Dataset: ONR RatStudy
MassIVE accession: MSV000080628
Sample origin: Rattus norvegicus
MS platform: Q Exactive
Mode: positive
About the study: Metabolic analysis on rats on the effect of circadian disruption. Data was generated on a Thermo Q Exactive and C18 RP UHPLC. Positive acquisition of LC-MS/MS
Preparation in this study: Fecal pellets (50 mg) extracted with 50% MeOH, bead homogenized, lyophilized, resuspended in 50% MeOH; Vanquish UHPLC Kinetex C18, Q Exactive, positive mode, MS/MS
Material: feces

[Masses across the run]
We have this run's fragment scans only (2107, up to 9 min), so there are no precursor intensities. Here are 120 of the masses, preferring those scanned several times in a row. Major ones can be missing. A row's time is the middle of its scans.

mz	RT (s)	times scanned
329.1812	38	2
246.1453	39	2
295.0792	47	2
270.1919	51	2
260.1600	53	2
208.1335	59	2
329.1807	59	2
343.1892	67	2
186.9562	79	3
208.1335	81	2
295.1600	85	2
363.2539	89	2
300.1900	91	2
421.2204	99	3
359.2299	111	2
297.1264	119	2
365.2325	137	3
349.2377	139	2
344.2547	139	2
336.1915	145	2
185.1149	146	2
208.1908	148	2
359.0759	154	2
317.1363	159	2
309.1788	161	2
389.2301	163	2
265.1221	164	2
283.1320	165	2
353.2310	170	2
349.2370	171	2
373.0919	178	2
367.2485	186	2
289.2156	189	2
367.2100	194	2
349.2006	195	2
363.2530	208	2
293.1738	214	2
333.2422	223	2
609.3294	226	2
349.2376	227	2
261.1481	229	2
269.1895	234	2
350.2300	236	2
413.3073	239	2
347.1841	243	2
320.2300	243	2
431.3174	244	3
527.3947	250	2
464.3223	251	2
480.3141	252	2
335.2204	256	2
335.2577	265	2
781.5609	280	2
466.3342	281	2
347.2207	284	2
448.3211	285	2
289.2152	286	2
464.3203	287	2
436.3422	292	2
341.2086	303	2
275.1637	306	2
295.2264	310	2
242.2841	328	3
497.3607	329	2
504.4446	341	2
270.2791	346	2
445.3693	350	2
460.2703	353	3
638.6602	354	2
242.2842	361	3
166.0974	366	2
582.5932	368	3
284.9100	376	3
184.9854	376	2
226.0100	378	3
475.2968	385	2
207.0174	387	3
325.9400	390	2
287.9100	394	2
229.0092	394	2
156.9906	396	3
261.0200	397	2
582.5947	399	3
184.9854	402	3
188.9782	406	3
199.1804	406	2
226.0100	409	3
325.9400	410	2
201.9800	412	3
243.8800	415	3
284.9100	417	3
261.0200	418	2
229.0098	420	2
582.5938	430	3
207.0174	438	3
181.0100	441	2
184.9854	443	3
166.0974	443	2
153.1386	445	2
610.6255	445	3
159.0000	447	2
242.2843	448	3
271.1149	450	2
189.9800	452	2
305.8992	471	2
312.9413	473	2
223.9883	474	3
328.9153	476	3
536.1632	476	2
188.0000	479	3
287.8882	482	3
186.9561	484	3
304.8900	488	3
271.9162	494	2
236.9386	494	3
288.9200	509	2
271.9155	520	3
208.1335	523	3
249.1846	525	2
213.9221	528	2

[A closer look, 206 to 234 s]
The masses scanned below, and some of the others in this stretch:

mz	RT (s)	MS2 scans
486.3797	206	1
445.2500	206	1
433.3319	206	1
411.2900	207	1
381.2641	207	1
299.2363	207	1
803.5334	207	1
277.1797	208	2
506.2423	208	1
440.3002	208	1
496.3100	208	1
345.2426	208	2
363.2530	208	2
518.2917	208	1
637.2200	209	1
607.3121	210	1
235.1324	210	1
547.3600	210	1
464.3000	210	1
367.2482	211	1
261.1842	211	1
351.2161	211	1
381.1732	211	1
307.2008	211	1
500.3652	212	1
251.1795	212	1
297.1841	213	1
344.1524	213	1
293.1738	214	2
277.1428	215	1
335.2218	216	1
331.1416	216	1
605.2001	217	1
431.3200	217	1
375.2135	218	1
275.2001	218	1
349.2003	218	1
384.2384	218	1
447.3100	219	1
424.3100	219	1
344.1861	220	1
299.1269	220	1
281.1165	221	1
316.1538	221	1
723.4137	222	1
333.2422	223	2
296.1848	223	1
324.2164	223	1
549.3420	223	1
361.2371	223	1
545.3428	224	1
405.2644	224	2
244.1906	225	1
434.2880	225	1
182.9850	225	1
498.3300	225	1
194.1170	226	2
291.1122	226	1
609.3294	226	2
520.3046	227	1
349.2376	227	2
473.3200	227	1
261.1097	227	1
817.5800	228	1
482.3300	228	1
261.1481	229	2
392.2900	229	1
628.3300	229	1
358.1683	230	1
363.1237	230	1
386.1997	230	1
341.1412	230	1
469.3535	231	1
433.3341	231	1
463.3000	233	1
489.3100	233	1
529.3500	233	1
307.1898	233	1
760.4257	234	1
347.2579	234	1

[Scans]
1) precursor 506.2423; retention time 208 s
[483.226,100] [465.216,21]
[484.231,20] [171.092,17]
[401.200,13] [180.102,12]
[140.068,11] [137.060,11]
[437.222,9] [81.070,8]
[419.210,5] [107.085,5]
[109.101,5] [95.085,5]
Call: By mass alone: 107.085 C8H11+, 81.070 C6H9+.

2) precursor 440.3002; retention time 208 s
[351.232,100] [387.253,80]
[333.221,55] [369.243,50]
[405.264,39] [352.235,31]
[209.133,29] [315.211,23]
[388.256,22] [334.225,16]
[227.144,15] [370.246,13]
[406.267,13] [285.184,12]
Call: Ion C24H42NO6+, likely [M+NH4]+ of C24H38O6; structure open.
Chance of each structure for C24H38O6 [M+NH4]+:
- CC(CCC(=O)O)C1CCC2C3C(=O)C(O)C4CC(O)CCC4(C)C3CC(O)C12C, p=0.15
- CC(CCC(=O)O)C1CCC2C3C(O)CC4CC(O)CCC4(C)C3C(=O)C(O)C12C, p=0.11
- CC(CCC(=O)O)C1CCC2C3C(O)CC4CC(=O)C(O)CC4(C)C3CC(O)C12C, p=0.05
- not listed, p=0.69
Fragment ions:
- 405.264 = C24H37O5+ (H2O + NH3 lost)
- 387.253 = C24H35O4+ (2 H2O + NH3 lost)
- 369.243 = C24H33O3+
- 351.232 = C24H31O2+
- 227.144 = C16H19O+
- 209.133 = C16H17+

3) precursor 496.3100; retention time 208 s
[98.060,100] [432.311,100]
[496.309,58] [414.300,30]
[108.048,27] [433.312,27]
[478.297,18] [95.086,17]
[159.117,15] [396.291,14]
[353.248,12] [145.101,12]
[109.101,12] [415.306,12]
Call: Ion C27H46NO5S+, likely [M+H]+ of C27H45NO5S; structure open. Likely class: Steroids and steroid derivatives.
Chance of each structure for C27H45NO5S [M+H]+:
- CC(CCC(=O)NCCS(C)=O)C1CCC2C3C(O)CC4CC(O)CCC4(C)C3CC(=O)C12C (in silico), p=0.14
- not listed, p=0.86
Fragment ions:
- 496.309 = precursor
- 478.297 = C27H44NO4S+ (H2O lost)
- 432.311 = C26H42NO4+ (CH4OS lost)
- 414.300 = C26H40NO3+
- 353.248 = C24H33O2+
- 159.117 = C12H15+
- 145.101 = C11H13+
- 109.101 = C8H13+
- 108.048 = C3H10NOS+
- 98.060 = C5H8NO+
- 95.086 = C7H11+

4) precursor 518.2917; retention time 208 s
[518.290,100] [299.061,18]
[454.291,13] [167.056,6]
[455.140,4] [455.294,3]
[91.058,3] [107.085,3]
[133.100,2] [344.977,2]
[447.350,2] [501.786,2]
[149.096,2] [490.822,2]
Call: Appears at about the same time as scan 3, and the two masses fit one molecule, C27H45NO5S, as [M+H]+ there and [M+Na]+ here. So this ion is probably C27H45NNaO5S+.

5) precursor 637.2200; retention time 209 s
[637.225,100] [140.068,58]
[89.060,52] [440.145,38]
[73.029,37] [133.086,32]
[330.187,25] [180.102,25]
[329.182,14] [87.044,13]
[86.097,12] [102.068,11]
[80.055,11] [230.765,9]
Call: By mass alone: 89.060 C4H9O2+, 87.044 C4H7O2+, 86.097 C5H12N+, 73.029 C3H5O2+. Often a marker: 89.060 (polyethylene glycol unit), 86.097 (leucine or isoleucine immonium); isomers are possible.

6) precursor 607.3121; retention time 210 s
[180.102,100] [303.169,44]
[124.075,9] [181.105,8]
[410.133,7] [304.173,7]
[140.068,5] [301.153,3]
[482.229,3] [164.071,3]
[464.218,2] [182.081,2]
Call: Ion C33H43N4O7+, likely [M+H]+ of C33H42N4O7; structure open.
Fragment ions:
- 410.133 = C21H20N3O6+ (C12H23NO lost)
- 303.169 = C17H23N2O3+
- 180.102 = C10H14NO2+
- 124.075 = C7H10NO+

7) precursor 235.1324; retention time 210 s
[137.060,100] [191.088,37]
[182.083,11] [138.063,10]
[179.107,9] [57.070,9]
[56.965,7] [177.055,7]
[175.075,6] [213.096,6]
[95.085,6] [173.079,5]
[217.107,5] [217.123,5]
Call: Ion C14H19O3+, likely [M+H]+ of C14H18O3; structure open.
Fragment ions:
- 217.123 = C14H17O2+ (H2O lost)
- 179.107 = C11H15O2+ (C3H4O lost)
- 177.055 = C10H9O3+ (C4H10 lost)
- 175.075 = C11H11O2+ (C3H8O lost)
- 137.060 = C8H9O2+ (C6H10O lost)
- 95.085 = C7H11+ (C7H8O3 lost)
- 57.070 = C4H9+ (C10H10O3 lost)

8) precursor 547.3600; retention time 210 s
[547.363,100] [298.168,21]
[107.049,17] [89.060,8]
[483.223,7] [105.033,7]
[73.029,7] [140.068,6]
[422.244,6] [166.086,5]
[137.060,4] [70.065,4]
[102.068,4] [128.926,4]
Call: By mass alone: 89.060 C4H9O2+, 73.029 C3H5O2+, 70.065 C4H8N+. Often a marker: 89.060 (polyethylene glycol unit), 70.065 (proline immonium); isomers are possible.

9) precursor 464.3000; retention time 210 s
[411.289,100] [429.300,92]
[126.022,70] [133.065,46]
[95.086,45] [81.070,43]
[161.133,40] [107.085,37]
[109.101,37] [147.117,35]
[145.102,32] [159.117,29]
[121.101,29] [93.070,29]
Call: Tentative composition C26H42NO6+.
Fragment ions:
- 161.133 = C12H17+
- 159.117 = C12H15+
- 147.117 = C11H15+
- 145.102 = C11H13+
- 133.065 = C9H9O+
- 121.101 = C9H13+
- 109.101 = C8H13+
- 107.085 = C8H11+
- 95.086 = C7H11+
- 93.070 = C7H9+
- 81.070 = C6H9+

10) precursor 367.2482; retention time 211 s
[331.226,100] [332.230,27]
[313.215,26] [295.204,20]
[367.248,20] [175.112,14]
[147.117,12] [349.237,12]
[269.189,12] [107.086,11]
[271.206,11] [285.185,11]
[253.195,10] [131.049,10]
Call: Ion C21H35O5+, likely [M+H]+ of C21H34O5; structure open.
Chance of each structure for C21H34O5 [M+H]+:
- Cortolone, CC12CCC(O)CC1CCC1C2C(=O)CC2(C)C1CCC2(O)C(O)CO, p=0.36
- CC12CC(=O)C3C(CCC4C(O)C(O)CCC43C)C1CCC2C(O)CO (in silico), p=0.03
- not listed, p=0.61
Fragment ions:
- 367.248 = precursor
- 349.237 = C21H33O4+ (H2O lost)
- 331.226 = C21H31O3+ (2 H2O lost)
- 313.215 = C21H29O2+ (3 H2O lost)
- 295.204 = C21H27O+
- 285.185 = C19H25O2+
- 271.206 = C19H27O+
- 269.189 = C19H25O+
- 253.195 = C19H25+
- 175.112 = C12H15O+ (C9H20O4 lost)
- 147.117 = C11H15+
- 131.049 = C9H7O+
- 107.086 = C8H11+

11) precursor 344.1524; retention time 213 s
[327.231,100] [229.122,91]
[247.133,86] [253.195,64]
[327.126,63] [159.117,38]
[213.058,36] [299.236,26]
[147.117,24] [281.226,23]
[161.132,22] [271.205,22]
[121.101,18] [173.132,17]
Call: Ion C16H26NO5S+, likely [M+NH4]+ of C16H22O5S; structure open.
Fragment ions:
- 327.126 = C16H23O5S+ (NH3 lost)
- 247.133 = C15H19O3+
- 229.122 = C15H17O2+
- 213.058 = C10H13O3S+ (C6H13NO2 lost)
- 173.132 = C13H17+ (C3H9NO5S lost)
- 161.132 = C12H17+ (C4H9NO5S lost)
- 159.117 = C12H15+ (C4H11NO5S lost)
- 147.117 = C11H15+ (C5H11NO5S lost)
- 121.101 = C9H13+

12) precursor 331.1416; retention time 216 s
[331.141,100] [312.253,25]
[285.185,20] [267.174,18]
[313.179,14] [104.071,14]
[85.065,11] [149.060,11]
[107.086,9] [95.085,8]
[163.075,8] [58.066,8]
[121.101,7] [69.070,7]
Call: Tentative composition C19H20N2NaO2+. This ion alone may not settle the call.
Fragment ions:
- 331.141 = precursor
- 163.075 = C10H11O2+ (C9H9N2Na lost)
- 149.060 = C9H9O2+ (C10H11N2Na lost)
- 121.101 = C9H13+
- 107.086 = C8H11+
- 104.071 = C4H10NO2+
- 95.085 = C7H11+
- 85.065 = C5H9O+
- 69.070 = C5H9+
- 58.066 = C3H8N+

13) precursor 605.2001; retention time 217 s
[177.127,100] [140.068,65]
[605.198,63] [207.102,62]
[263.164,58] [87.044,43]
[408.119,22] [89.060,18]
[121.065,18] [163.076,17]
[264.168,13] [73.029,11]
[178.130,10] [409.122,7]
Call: Ion C31H34NaO11+, likely [M+Na]+ of C31H34O11; structure open. This scan alone may not settle the call.
Chance of each structure for C31H34O11 [M+Na]+:
- buddlenol A, COc1cc(C(O)C(CO)Oc2c(OC)cc(C3Oc4c(OC)cc(C=CC=O)cc4C3CO)cc2OC)ccc1O, p=0.11
- not listed, p=0.89
Fragment ions:
- 605.198 = precursor
- 263.164 = C16H23O3+
- 207.102 = C12H15O3+
- 177.127 = C12H17O+
- 163.076 = C10H11O2+
- 121.065 = C8H9O+
- 89.060 = C4H9O2+
- 87.044 = C4H7O2+
- 73.029 = C3H5O2+

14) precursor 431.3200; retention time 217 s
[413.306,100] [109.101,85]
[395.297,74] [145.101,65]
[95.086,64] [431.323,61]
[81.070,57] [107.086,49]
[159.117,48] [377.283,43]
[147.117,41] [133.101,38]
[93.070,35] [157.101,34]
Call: By mass alone: 159.117 C12H15+, 157.101 C12H13+, 147.117 C11H15+, 145.101 C11H13+, 133.101 C10H13+, 109.101 C8H13+, 107.086 C8H11+, 95.086 C7H11+, 93.070 C7H9+, 81.070 C6H9+.

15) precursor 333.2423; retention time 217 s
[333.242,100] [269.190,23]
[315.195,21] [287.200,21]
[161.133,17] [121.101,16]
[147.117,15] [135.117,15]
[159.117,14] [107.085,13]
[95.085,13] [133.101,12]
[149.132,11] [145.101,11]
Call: Ion C21H33O3+, likely [M+H]+ of C21H32O3; structure open.
Fragment ions:
- 333.242 = precursor
- 287.200 = C19H27O2+ (C2H6O lost)
- 269.190 = C19H25O+
- 161.133 = C12H17+ (C9H16O3 lost)
- 159.117 = C12H15+ (C9H18O3 lost)
- 149.132 = C11H17+ (C10H16O3 lost)
- 147.117 = C11H15+ (C10H18O3 lost)
- 145.101 = C11H13+ (C10H20O3 lost)
- 135.117 = C10H15+ (C11H18O3 lost)
- 133.101 = C10H13+
- 121.101 = C9H13+
- 107.085 = C8H11+
- 95.085 = C7H11+

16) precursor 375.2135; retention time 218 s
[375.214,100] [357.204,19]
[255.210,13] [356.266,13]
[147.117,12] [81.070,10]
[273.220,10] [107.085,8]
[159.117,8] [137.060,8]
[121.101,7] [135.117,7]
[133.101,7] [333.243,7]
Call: Ion C20H32NaO5+, likely [M+Na]+ of C20H32O5; structure open.
Fragment ions:
- 375.214 = precursor
- 357.204 = C20H30NaO4+ (H2O lost)
- 255.210 = C19H27+
- 159.117 = C12H15+
- 147.117 = C11H15+
- 137.060 = C8H9O2+
- 135.117 = C10H15+
- 133.101 = C10H13+
- 121.101 = C9H13+
- 107.085 = C8H11+
- 81.070 = C6H9+

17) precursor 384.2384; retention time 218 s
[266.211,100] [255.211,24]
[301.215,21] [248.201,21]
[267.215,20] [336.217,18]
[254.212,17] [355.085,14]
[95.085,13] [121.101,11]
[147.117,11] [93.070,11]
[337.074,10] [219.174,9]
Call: Tentative composition C20H34NO6+.
Fragment ions:
- 336.217 = C19H30NO4+ (CH4O2 lost)
- 266.211 = C16H28NO2+ (C4H6O4 lost)
- 255.211 = C19H27+
- 254.212 = C15H28NO2+ (C5H6O4 lost)
- 248.201 = C16H26NO+ (C4H8O5 lost)
- 219.174 = C15H23O+ (C5H11NO5 lost)
- 147.117 = C11H15+
- 121.101 = C9H13+
- 95.085 = C7H11+
- 93.070 = C7H9+

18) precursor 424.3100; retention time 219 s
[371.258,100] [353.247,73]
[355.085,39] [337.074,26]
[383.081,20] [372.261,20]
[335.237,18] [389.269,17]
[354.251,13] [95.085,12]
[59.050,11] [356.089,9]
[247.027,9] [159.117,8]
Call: By mass alone: 159.117 C12H15+, 95.085 C7H11+, 59.050 C3H7O+.

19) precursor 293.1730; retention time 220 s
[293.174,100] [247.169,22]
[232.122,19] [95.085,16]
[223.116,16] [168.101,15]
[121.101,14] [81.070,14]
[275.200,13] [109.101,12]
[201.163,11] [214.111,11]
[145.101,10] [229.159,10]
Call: Tentative composition C17H25O4+.
Fragment ions:
- 293.174 = precursor
- 247.169 = C16H23O2+ (CH2O2 lost)
- 229.159 = C16H21O+ (CH2O2 + H2O lost)
- 201.163 = C15H21+ (C2H4O4 lost)
- 145.101 = C11H13+ (C6H12O4 lost)
- 121.101 = C9H13+ (C8H12O4 lost)
- 109.101 = C8H13+ (C9H12O4 lost)
- 95.085 = C7H11+ (C10H14O4 lost)
- 81.070 = C6H9+

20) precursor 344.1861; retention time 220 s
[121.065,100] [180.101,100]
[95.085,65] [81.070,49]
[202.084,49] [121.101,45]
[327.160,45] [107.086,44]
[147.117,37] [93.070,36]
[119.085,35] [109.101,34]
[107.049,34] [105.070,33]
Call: Tentative composition C20H26NO4+.
Fragment ions:
- 327.160 = C20H23O4+ (NH3 lost)
- 180.101 = C10H14NO2+ (C10H12O2 lost)
- 147.117 = C11H15+ (C9H11NO4 lost)
- 121.101 = C9H13+
- 121.065 = C8H9O+
- 119.085 = C9H11+
- 109.101 = C8H13+
- 107.086 = C8H11+
- 107.049 = C7H7O+
- 105.070 = C8H9+
- 95.085 = C7H11+
- 93.070 = C7H9+
- 81.070 = C6H9+

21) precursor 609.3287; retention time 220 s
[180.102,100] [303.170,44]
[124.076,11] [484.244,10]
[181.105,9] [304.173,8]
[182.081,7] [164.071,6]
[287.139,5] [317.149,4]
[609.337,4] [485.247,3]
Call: Ion C33H45N4O7+, likely [M+H]+ of C33H44N4O7; structure open.
Fragment ions:
- 484.244 = C26H34N3O6+ (C7H11NO lost)
- 303.170 = C17H23N2O3+
- 287.139 = C16H19N2O3+
- 182.081 = C9H12NO3+
- 180.102 = C10H14NO2+
- 164.071 = C9H10NO2+
- 124.076 = C7H10NO+

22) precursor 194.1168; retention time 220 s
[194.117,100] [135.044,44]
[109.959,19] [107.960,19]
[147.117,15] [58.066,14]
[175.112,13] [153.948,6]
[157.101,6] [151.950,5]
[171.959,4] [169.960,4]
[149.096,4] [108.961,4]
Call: Ion C11H16NO2+, likely [M+H]+ of C11H15NO2; structure open.

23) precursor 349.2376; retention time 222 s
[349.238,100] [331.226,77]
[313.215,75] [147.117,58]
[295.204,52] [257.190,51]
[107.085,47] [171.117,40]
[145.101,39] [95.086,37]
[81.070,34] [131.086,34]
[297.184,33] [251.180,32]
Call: Tentatively Alfadolone, CC12CC(=O)C3C(CCC4CC(O)CCC43C)C1CCC2C(=O)CO or a related isomer (C21H32O4, [M+H]+).
Chance of each structure for C21H32O4 [M+H]+:
- Alfadolone, CC12CC(=O)C3C(CCC4CC(O)CCC43C)C1CCC2C(=O)CO, p=0.45
- CC(=O)C1(O)CCC2C3CCC4CC(O)CCC4(C)C3C(=O)CC21C, p=0.20
- CC(=O)C1CCC2C3CCC4CC(O)C(O)CC4(C)C3C(=O)CC12C, p=0.07
- not listed, p=0.28
Fragment ions:
- 349.238 = precursor
- 331.226 = C21H31O3+ (H2O lost)
- 313.215 = C21H29O2+ (2 H2O lost)
- 297.184 = C20H25O2+
- 295.204 = C21H27O+ (3 H2O lost)
- 257.190 = C18H25O+ (C3H8O3 lost)
- 251.180 = C19H23+
- 171.117 = C13H15+ (C8H18O4 lost)
- 147.117 = C11H15+
- 145.101 = C11H13+
- 131.086 = C10H11+
- 107.085 = C8H11+
- 95.086 = C7H11+
- 81.070 = C6H9+

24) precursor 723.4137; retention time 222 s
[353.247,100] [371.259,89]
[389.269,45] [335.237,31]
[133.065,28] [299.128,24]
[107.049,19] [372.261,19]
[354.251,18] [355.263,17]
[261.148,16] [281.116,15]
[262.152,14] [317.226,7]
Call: No confident match or formula.

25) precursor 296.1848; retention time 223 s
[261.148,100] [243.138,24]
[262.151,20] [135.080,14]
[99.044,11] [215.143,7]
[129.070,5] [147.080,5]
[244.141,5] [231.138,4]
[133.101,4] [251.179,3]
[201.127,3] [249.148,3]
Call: Tentative composition C16H26NO4+.
Fragment ions:
- 261.148 = C16H21O3+ (H2O + NH3 lost)
- 243.138 = C16H19O2+ (2 H2O + NH3 lost)
- 215.143 = C15H19O+
- 147.080 = C10H11O+ (C6H15NO3 lost)
- 135.080 = C9H11O+ (C7H15NO3 lost)
- 129.070 = C10H9+
- 99.044 = C5H7O2+ (C11H19NO2 lost)

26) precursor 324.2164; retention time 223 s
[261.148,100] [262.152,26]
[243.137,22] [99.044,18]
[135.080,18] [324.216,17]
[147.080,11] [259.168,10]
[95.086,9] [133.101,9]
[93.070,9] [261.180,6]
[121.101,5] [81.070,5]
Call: Ion C18H30NO4+, likely [M+NH4]+ of C18H26O4; structure open.
Fragment ions:
- 324.216 = precursor
- 261.148 = C16H21O3+
- 259.168 = C17H23O2+
- 243.137 = C16H19O2+
- 147.080 = C10H11O+ (C8H19NO3 lost)
- 135.080 = C9H11O+ (C9H19NO3 lost)
- 133.101 = C10H13+ (C8H17NO4 lost)
- 121.101 = C9H13+
- 99.044 = C5H7O2+
- 95.086 = C7H11+
- 93.070 = C7H9+
- 81.070 = C6H9+

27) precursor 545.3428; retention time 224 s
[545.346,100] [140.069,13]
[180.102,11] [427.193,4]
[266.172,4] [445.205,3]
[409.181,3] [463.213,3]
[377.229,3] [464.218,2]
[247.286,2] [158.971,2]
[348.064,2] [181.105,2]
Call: No confident match or formula.

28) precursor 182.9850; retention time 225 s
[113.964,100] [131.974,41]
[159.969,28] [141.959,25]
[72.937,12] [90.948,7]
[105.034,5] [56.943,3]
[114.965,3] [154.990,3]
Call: Likely inorganic or metal-containing ion.

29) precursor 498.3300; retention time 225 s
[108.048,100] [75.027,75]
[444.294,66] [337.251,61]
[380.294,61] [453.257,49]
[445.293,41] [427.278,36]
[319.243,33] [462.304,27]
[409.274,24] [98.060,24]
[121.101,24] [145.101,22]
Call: By mass alone: 145.101 C11H13+, 121.101 C9H13+.

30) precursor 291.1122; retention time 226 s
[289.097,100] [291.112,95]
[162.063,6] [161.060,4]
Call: Candidate ion formulas, none certain: C18H15N2O2+, score 0.86. If right, neutral C18H14N2O2, [M+H]+.

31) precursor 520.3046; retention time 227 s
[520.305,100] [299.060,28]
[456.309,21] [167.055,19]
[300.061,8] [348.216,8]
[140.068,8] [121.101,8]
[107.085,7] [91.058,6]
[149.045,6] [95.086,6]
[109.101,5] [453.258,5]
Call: By mass alone: 121.101 C9H13+, 109.101 C8H13+, 107.085 C8H11+, 95.086 C7H11+.

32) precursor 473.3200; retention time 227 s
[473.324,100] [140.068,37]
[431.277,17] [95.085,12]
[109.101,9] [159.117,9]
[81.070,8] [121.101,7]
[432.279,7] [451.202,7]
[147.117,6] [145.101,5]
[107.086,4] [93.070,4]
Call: By mass alone: 159.117 C12H15+, 147.117 C11H15+, 145.101 C11H13+, 121.101 C9H13+, 109.101 C8H13+, 107.086 C8H11+, 95.085 C7H11+, 93.070 C7H9+, 81.070 C6H9+.

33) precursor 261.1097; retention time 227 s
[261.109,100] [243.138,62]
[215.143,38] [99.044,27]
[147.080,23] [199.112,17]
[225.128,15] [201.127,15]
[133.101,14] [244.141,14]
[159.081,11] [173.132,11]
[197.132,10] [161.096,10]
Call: Tentative composition C13H18NaO4+. This scan alone may not settle the call.

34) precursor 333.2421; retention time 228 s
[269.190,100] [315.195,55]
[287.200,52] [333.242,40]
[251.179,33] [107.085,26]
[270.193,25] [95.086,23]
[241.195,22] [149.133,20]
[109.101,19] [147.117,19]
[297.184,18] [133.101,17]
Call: Ion C21H33O3+, likely [M+H]+ of C21H32O3; structure open.
Chance of each structure for C21H32O3 [M+H]+:
- Alfaxalone, CC(=O)C1CCC2C3CCC4CC(O)CCC4(C)C3C(=O)CC12C, p=0.14
- 5beta-dihydrodeoxycorticosterone, CC12CCC(=O)CC1CCC1C2CCC2(C)C(C(=O)CO)CCC12, p=0.10
- CC(O)C1CCC2C3C(=O)C=C4CC(O)CCC4(C)C3CCC12C, p=0.07
- oxymetholone, CC12CC(=CO)C(=O)CC1CCC1C2CCC2(C)C1CCC2(C)O, p=0.05
- not listed, p=0.64
Fragment ions:
- 333.242 = precursor
- 287.200 = C19H27O2+ (C2H6O lost)
- 269.190 = C19H25O+
- 251.179 = C19H23+
- 241.195 = C18H25+ (C3H8O3 lost)
- 149.133 = C11H17+ (C10H16O3 lost)
- 147.117 = C11H15+ (C10H18O3 lost)
- 133.101 = C10H13+
- 109.101 = C8H13+
- 107.085 = C8H11+
- 95.086 = C7H11+

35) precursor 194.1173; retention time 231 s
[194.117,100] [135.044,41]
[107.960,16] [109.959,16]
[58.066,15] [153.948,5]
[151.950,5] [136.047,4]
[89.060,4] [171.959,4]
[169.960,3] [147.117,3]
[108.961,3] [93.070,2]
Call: Ion C11H16NO2+, likely [M+H]+ of C11H15NO2; structure open.
Fragment ions:
- 194.117 = precursor
- 135.044 = C8H7O2+ (C3H9N lost)
- 93.070 = C7H9+ (C4H7NO2 lost)
- 58.066 = C3H8N+ (C8H8O2 lost)

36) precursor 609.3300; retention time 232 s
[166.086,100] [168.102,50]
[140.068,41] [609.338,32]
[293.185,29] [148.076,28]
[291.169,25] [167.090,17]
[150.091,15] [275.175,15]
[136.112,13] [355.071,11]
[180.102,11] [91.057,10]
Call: Ion C33H45N4O7+, likely [M+H]+ of C33H44N4O7; structure open.
Chance of each structure for C33H44N4O7 [M+H]+:
- CCC1=C(C)C(Cc2[nH]c(Cc3[nH]c(CC4NC(=O)C(C)=C4CCO)c(C)c3CCC(=O)O)c(CCC(=O)O)c2C)NC1=O, p=0.10
- not listed, p=0.90
Fragment ions:
- 355.071 = C18H13NO7+•
- 293.185 = C16H25N2O3+
- 291.169 = C16H23N2O3+
- 275.175 = C16H23N2O2+
- 180.102 = C10H14NO2+
- 168.102 = C9H14NO2+
- 166.086 = C9H12NO2+
- 150.091 = C9H12NO+
- 148.076 = C9H10NO+
- 140.068 = C5H8N4O+•
- 136.112 = C9H14N+

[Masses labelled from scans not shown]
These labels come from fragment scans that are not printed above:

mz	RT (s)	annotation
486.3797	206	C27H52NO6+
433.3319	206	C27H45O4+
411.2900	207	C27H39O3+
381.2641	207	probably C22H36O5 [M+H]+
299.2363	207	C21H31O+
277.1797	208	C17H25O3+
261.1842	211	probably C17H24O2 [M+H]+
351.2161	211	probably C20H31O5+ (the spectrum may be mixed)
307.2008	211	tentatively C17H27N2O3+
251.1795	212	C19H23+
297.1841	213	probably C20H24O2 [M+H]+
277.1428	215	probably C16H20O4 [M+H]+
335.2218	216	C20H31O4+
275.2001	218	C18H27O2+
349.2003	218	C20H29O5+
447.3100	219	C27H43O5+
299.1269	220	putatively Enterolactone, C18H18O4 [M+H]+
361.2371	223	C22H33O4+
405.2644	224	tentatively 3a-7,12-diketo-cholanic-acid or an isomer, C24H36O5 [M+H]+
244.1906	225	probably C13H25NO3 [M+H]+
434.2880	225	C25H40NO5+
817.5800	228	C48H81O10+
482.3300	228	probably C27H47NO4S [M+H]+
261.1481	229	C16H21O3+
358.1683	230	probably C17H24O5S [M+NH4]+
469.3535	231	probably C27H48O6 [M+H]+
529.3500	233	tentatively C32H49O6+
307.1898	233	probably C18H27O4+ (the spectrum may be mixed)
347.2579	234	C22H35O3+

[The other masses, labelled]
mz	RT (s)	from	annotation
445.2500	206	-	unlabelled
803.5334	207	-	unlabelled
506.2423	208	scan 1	unlabelled
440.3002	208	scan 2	probably C24H38O6 [M+NH4]+
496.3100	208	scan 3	probably C27H45NO5S [M+H]+
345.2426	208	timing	probably [M+H-2H2O]+ of the molecule that gives 381.2641 (C22H36O5)
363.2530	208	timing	probably [M+H-H2O]+ of the molecule that gives 381.2641 (C22H36O5)
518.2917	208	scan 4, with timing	probably [M+Na]+ of the molecule that gives 496.3100 (C27H45NO5S)
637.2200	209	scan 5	unlabelled
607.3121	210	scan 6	probably C33H42N4O7 [M+H]+
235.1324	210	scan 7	probably C14H18O3 [M+H]+
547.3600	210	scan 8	unlabelled
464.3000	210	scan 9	tentatively C26H42NO6+
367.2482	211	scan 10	probably C21H34O5 [M+H]+
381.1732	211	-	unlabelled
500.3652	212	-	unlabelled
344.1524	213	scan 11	probably C16H22O5S [M+NH4]+
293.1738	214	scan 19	tentatively C17H25O4+
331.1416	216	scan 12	tentatively C19H20N2NaO2+
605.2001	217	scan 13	probably C31H34O11 [M+Na]+
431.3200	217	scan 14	unlabelled
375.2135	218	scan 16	probably C20H32O5 [M+Na]+
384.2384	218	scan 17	tentatively C20H34NO6+
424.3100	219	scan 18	unlabelled
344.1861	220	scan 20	tentatively C20H26NO4+
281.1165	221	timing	probably [M+H-H2O]+ of the molecule that gives 299.1269 (putatively Enterolactone)
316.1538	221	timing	probably [M+NH4]+ of the molecule that gives 299.1269 (putatively Enterolactone)
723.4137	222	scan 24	unlabelled
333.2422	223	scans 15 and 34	probably C21H32O3 [M+H]+
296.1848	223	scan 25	tentatively C16H26NO4+
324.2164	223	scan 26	probably C18H26O4 [M+NH4]+
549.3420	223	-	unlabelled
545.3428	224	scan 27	unlabelled
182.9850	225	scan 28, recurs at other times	probably an inorganic or metal-containing ion (perhaps background, or a peak's tail)
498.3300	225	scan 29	unlabelled
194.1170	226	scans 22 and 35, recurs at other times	probably C11H15NO2 [M+H]+ (perhaps background, or a peak's tail)
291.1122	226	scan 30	unlabelled
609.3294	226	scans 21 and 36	probably C33H44N4O7 [M+H]+
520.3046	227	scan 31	unlabelled
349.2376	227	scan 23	tentatively Alfadolone or an isomer, C21H32O4 [M+H]+
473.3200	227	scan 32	unlabelled
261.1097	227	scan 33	tentatively C13H18NaO4+
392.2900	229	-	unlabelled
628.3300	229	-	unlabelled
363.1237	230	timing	probably [M+Na]+ of the molecule that gives 358.1683 (C17H24O5S)
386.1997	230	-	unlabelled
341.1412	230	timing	probably [M+H]+ of the molecule that gives 358.1683 (C17H24O5S)
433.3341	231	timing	probably [M+H-2H2O]+ of the molecule that gives 469.3535 (C27H48O6)
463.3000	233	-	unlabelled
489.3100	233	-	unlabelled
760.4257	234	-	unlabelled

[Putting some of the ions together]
- At 207 s, 3 masses probably come from one molecule, C22H36O5: 381.2641 [M+H]+, 363.2530 [M+H-H2O]+ and 345.2426 [M+H-2H2O]+.
- At 208 s, 2 masses probably come from one molecule, C27H45NO5S: 496.3100 [M+H]+ and 518.2917 [M+Na]+.
- At 220 s, 3 masses probably come from one molecule, putatively Enterolactone (C18H18O4): 299.1269 [M+H]+, 316.1538 [M+NH4]+ and 281.1165 [M+H-H2O]+.
- At 230 s, 3 masses probably come from one molecule, C17H24O5S: 358.1683 [M+NH4]+, 341.1412 [M+H]+ and 363.1237 [M+Na]+.
- At 231 s, 2 masses probably come from one molecule, C27H48O6: 469.3535 [M+H]+ and 433.3341 [M+H-2H2O]+.